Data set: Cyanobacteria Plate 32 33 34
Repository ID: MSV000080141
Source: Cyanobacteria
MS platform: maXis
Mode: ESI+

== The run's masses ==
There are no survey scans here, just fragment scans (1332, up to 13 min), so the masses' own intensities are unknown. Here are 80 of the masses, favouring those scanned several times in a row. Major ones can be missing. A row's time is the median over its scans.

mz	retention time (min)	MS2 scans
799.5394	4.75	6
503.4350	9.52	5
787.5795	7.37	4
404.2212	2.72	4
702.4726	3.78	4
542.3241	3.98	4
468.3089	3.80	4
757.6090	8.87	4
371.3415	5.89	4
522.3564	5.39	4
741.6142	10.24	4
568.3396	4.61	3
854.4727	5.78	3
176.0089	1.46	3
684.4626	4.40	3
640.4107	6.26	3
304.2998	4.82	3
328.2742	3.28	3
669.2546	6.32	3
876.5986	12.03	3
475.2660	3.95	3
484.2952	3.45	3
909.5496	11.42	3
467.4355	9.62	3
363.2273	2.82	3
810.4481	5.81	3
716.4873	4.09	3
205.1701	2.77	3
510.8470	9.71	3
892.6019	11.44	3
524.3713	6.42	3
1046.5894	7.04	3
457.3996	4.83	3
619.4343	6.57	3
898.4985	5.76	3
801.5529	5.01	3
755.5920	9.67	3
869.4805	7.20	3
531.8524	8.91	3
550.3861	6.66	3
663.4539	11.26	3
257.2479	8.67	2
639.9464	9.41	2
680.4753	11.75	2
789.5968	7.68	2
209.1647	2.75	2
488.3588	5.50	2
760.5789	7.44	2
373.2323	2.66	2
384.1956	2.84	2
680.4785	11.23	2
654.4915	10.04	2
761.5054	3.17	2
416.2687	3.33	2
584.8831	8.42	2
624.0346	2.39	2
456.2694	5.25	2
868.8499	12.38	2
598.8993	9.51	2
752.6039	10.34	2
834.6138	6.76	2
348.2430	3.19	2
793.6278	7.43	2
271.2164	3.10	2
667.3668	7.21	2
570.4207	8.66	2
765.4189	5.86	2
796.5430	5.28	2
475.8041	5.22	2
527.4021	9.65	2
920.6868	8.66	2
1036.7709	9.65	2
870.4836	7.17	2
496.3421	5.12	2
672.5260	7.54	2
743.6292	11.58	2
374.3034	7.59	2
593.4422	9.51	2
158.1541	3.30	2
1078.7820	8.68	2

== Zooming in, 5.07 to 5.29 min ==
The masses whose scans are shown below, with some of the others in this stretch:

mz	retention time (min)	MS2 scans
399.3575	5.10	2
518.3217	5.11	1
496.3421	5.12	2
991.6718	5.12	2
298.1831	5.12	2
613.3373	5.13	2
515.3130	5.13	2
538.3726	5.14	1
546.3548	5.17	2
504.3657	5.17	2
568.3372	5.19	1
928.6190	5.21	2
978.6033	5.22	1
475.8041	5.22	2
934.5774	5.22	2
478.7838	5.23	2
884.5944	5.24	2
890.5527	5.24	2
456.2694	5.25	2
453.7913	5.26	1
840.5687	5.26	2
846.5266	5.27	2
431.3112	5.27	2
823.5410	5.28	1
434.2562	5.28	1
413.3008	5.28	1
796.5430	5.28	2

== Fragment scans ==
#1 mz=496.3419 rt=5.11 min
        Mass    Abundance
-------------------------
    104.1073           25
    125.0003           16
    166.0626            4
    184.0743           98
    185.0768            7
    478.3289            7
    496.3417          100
Fragments are those of a lysophosphatidylcholine. Mass fits LPC 16:0, C24H50NO7P, as [M+H]+.
Peaks: m/z 496.3417 precursor; m/z 478.3289 C24H49NO6P+ (H2O lost); m/z 184.0743 C5H15NO4P+; m/z 125.0003 C2H6O4P+; m/z 104.1073 C5H14NO+

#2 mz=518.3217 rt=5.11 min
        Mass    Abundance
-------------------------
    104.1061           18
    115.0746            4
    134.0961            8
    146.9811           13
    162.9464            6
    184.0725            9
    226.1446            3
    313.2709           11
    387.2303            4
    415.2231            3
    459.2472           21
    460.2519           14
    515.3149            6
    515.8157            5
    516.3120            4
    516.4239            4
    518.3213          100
Tentatively the lipid LPC 16:0 (C24H50NO7P, [M+Na]+).
Peaks: m/z 518.3213 precursor; m/z 459.2472 C21H41NaO7P+ (C3H9N lost); m/z 415.2231 C19H37NaO6P+; m/z 226.1446 C12H20NO3+; m/z 146.9811 C2H5NaO4P+; m/z 134.0961 C9H12N+; m/z 115.0746 C6H11O2+; m/z 104.1061 C5H14NO+

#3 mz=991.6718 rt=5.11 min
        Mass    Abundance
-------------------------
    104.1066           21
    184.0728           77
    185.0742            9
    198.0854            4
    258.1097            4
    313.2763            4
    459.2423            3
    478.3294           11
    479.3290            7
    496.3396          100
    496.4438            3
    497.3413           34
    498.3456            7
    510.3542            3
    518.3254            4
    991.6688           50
Comes out with scan 2, and together they fit one molecule, C24H50NO7P, as [M+Na]+ there and [2M+H]+ here. That would make the ion C48H101N2O14P2+.
Peaks: m/z 991.6688 precursor; m/z 496.3396 C24H51NO7P+; m/z 478.3294 C24H49NO6P+; m/z 258.1097 C8H21NO6P+; m/z 184.0728 C5H15NO4P+; m/z 104.1066 C5H14NO+

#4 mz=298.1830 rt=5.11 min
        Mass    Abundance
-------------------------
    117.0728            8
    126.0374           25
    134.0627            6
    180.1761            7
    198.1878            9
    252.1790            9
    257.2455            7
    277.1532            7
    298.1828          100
Likely formula C16H27NO2S ([M+H]+, ion C16H28NO2S+).
Structure candidates for C16H27NO2S [M+H]+, most likely first: 2-(4-Methyl-5-thiazolyl)ethyl decanoate, CCCCCCCCCC(=O)OCCc1scnc1C (41%); CCCCCCCCCNC(Cc1cccs1)C(=O)O (in silico) (4%); CCCCCCCC(C)NC(Cc1cccs1)C(=O)O (in silico) (3%); none of these (52%)
Peaks: m/z 298.1828 precursor; m/z 252.1790 C15H26NS+ (CH2O2 lost); m/z 134.0627 C5H12NOS+; m/z 126.0374 C6H8NS+; m/z 117.0728 C6H13S+

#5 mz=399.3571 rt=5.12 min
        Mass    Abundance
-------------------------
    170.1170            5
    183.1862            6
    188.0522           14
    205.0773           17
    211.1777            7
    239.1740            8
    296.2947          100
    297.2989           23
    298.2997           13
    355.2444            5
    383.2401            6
Likely formula C23H46N2O3 ([M+H]+, ion C23H47N2O3+). This scan alone may not settle the call.
Structure candidates for C23H46N2O3 [M+H]+, most likely first: pendecamaine, CCCCCCCCCCCCCCCC(=O)NCCC[N+](C)(C)CC(=O)[O-] (40%); none of these (60%)
Peaks: m/z 296.2947 C19H38NO+; m/z 183.1862 C11H23N2+; m/z 170.1170 C9H16NO2+

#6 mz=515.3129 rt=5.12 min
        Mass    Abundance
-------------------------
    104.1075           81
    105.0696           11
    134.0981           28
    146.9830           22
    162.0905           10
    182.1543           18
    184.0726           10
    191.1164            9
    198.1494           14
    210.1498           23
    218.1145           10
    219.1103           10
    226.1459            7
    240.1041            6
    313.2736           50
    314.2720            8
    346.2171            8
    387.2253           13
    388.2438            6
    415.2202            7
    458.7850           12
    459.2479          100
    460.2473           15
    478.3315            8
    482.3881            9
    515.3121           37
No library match. Formula: undetermined. Fragments with one fitting formula: 105.0696 C8H9+, 104.1075 C5H14NO+. Often a marker: 104.1075 (choline); isomers are possible.

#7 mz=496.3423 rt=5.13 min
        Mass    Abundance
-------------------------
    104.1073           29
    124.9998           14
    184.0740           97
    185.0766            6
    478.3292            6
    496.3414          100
lysophosphatidylcholine; LPC 16:0; C24H50NO7P; [M+H]+.
Peaks: m/z 496.3414 precursor; m/z 478.3292 C24H49NO6P+ (H2O lost); m/z 184.0740 C5H15NO4P+; m/z 124.9998 C2H6O4P+; m/z 104.1073 C5H14NO+

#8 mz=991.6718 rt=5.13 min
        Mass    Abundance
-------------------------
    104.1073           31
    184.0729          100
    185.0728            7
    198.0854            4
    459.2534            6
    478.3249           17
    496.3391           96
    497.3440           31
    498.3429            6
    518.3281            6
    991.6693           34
Appears at about the same time as scan 2, and the two masses fit one molecule, C24H50NO7P, as [M+Na]+ there and [2M+H]+ here. So this ion is probably C48H101N2O14P2+.
Peaks: m/z 991.6693 precursor; m/z 518.3281 C33H44NO4+; m/z 496.3391 C24H51NO7P+; m/z 184.0729 C5H15NO4P+; m/z 104.1073 C5H14NO+

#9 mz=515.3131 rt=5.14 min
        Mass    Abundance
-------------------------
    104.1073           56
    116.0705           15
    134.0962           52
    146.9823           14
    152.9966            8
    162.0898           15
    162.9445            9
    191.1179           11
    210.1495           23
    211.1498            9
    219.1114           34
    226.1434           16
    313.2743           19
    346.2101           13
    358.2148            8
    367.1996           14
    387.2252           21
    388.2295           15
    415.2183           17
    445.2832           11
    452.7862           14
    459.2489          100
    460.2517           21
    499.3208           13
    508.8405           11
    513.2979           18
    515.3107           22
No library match. Formula: undetermined. Precursor loses C4H8 to 459.2489. Fragments with one fitting formula: 134.0962 C9H12N+, 116.0705 C5H10NO2+, 104.1073 C5H14NO+. Often a marker: 104.1073 (choline); isomers are possible.

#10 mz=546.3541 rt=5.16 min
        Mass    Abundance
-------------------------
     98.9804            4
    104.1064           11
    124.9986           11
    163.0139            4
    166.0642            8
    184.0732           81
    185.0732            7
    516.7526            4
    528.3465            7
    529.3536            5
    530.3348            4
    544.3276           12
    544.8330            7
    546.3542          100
[M+H]+ of LPC 20:3, C28H52NO7P (rule-based lipid annotation).
Peaks: m/z 546.3542 precursor; m/z 528.3465 C28H51NO6P+ (H2O lost); m/z 184.0732 C5H15NO4P+; m/z 166.0642 C12H8N+; m/z 104.1064 C5H14NO+

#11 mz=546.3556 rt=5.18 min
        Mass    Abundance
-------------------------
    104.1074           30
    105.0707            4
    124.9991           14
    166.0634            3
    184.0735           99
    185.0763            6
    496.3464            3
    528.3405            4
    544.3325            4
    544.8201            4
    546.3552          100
Fragments are those of a lysophosphatidylcholine. Mass fits LPC 20:3, C28H52NO7P, as [M+H]+. Double-bond position and branching are not determined.
Peaks: m/z 546.3552 precursor; m/z 184.0735 C5H15NO4P+; m/z 124.9991 C2H6O4P+; m/z 105.0707 C8H9+; m/z 104.1074 C5H14NO+

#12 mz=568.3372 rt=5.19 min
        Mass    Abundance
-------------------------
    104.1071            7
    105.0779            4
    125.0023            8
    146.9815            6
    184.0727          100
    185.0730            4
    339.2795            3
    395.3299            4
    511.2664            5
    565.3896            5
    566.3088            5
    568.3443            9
Comes out with scan 10, and the two masses fit one molecule, C28H52NO7P, as [M+H]+ there and [M+Na]+ here. Going by this scan only: Probably LPC 22:6, C30H50NO7P, as [M+H]+.
Peaks: m/z 568.3443 precursor; m/z 184.0727 C5H15NO4P+; m/z 104.1071 C5H14NO+

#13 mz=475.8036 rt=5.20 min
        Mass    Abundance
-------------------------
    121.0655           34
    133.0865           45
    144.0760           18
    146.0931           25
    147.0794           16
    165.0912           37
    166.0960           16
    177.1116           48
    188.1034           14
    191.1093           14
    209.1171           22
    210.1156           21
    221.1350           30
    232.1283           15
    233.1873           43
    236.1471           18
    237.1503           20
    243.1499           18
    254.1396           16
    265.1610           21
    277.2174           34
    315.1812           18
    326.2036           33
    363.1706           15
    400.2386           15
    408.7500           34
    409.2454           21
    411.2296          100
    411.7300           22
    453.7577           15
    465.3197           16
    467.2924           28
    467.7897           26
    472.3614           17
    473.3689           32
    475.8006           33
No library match. Formula: undetermined. Fragments with one fitting formula: 133.0865 C6H13O3+, 121.0655 C8H9O+. Often a marker: 133.0865 (polyethylene glycol unit); isomers are possible.

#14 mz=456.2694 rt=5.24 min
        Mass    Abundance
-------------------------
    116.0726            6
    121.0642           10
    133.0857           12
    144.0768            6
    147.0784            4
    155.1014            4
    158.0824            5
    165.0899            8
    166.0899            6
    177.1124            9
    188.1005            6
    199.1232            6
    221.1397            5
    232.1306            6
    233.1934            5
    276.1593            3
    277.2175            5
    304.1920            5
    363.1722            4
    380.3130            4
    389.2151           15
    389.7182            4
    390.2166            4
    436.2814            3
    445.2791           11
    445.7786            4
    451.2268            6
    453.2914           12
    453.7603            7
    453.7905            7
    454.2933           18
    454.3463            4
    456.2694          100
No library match. Formula: undetermined. Fragments with one fitting formula: 144.0768 C5H10N3O2+, 133.0857 C6H13O3+. Often a marker: 133.0857 (polyethylene glycol unit); isomers are possible.

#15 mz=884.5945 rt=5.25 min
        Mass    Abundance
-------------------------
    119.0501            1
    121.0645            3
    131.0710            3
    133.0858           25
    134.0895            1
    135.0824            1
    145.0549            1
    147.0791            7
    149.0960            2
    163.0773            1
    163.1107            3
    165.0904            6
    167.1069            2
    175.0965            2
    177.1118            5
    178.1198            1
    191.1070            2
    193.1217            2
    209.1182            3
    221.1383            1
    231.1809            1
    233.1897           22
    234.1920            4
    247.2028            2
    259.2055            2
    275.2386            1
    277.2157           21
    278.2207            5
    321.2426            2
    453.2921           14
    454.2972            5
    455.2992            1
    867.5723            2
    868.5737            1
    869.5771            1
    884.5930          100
Ion formula probably C44H86NO16+.
Peaks: m/z 884.5930 precursor; m/z 321.2426 C20H33O3+; m/z 277.2157 C18H29O2+; m/z 259.2055 C18H27O+; m/z 233.1897 C16H25O+; m/z 221.1383 C10H21O5+; m/z 209.1182 C12H17O3+; m/z 193.1217 C12H17O2+; m/z 191.1070 C12H15O2+; m/z 177.1118 C8H17O4+; m/z 175.0965 C8H15O4+; m/z 167.1069 C10H15O2+; m/z 165.0904 C10H13O2+; m/z 149.0960 C10H13O+; m/z 133.0858 C6H13O3+; m/z 131.0710 C6H11O3+; m/z 121.0645 C8H9O+; m/z 119.0501 C8H7O+

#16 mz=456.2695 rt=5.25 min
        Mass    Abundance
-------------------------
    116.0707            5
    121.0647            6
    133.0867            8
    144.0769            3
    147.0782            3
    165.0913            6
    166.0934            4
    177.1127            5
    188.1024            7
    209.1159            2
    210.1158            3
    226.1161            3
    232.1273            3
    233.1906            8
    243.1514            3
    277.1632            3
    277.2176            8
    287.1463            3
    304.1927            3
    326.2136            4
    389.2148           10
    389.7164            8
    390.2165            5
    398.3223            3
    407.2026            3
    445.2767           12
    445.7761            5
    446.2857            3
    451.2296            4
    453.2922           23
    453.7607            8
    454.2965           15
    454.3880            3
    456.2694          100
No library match. Formula: undetermined. Fragments with one fitting formula: 165.0913 C10H13O2+, 144.0769 C5H10N3O2+, 121.0647 C8H9O+, 116.0707 C5H10NO2+.

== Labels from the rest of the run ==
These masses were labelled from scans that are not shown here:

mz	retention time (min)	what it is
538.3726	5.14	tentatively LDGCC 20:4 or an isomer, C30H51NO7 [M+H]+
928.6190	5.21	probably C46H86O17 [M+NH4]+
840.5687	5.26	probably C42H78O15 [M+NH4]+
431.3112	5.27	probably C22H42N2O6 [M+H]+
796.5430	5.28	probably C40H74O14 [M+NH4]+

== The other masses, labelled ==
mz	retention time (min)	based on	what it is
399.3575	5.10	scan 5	probably C23H46N2O3 [M+H]+
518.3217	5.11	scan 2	tentatively LPC 16:0, C24H50NO7P [M+Na]+
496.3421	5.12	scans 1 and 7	LPC 16:0, C24H50NO7P [M+H]+
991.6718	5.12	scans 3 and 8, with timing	probably [2M+H]+ of the molecule that gives 518.3217 (tentatively LPC 16:0)
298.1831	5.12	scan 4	probably C16H27NO2S [M+H]+
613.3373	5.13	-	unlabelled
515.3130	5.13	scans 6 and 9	unlabelled
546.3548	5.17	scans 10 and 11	LPC 20:3, C28H52NO7P [M+H]+
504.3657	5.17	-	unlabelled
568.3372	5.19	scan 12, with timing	likely LPC 22:6, C30H50NO7P [M+H]+, though it may just be [M+Na]+ of the molecule that gives 546.3548 (LPC 20:3)
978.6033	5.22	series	probably a PEG-type polymer or detergent, in a series with steps of C2H4O
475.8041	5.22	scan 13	unlabelled
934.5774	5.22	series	probably a PEG-type polymer or detergent, in a series with steps of C2H4O
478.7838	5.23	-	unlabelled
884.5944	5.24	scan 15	tentatively C44H86NO16+
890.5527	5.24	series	probably a PEG-type polymer or detergent, in a series with steps of C2H4O
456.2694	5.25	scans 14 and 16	unlabelled
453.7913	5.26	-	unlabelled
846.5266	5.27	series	probably a PEG-type polymer or detergent, in a series with steps of C2H4O
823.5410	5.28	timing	probably [M+H]+ of the molecule that gives 840.5687 (C42H78O15)
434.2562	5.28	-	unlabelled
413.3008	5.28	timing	probably [M+H-H2O]+ of the molecule that gives 431.3112 (C22H42N2O6)

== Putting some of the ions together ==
- At 5.11 min, 2 masses probably come from one molecule, tentatively LPC 16:0 (C24H50NO7P): 518.3217 [M+Na]+ and 991.6718 [2M+H]+.
- At 5.26 min, 2 masses probably come from one molecule, C42H78O15: 840.5687 [M+NH4]+ and 823.5410 [M+H]+.
- At 5.27 min, 2 masses probably come from one molecule, C22H42N2O6: 431.3112 [M+H]+ and 413.3008 [M+H-H2O]+.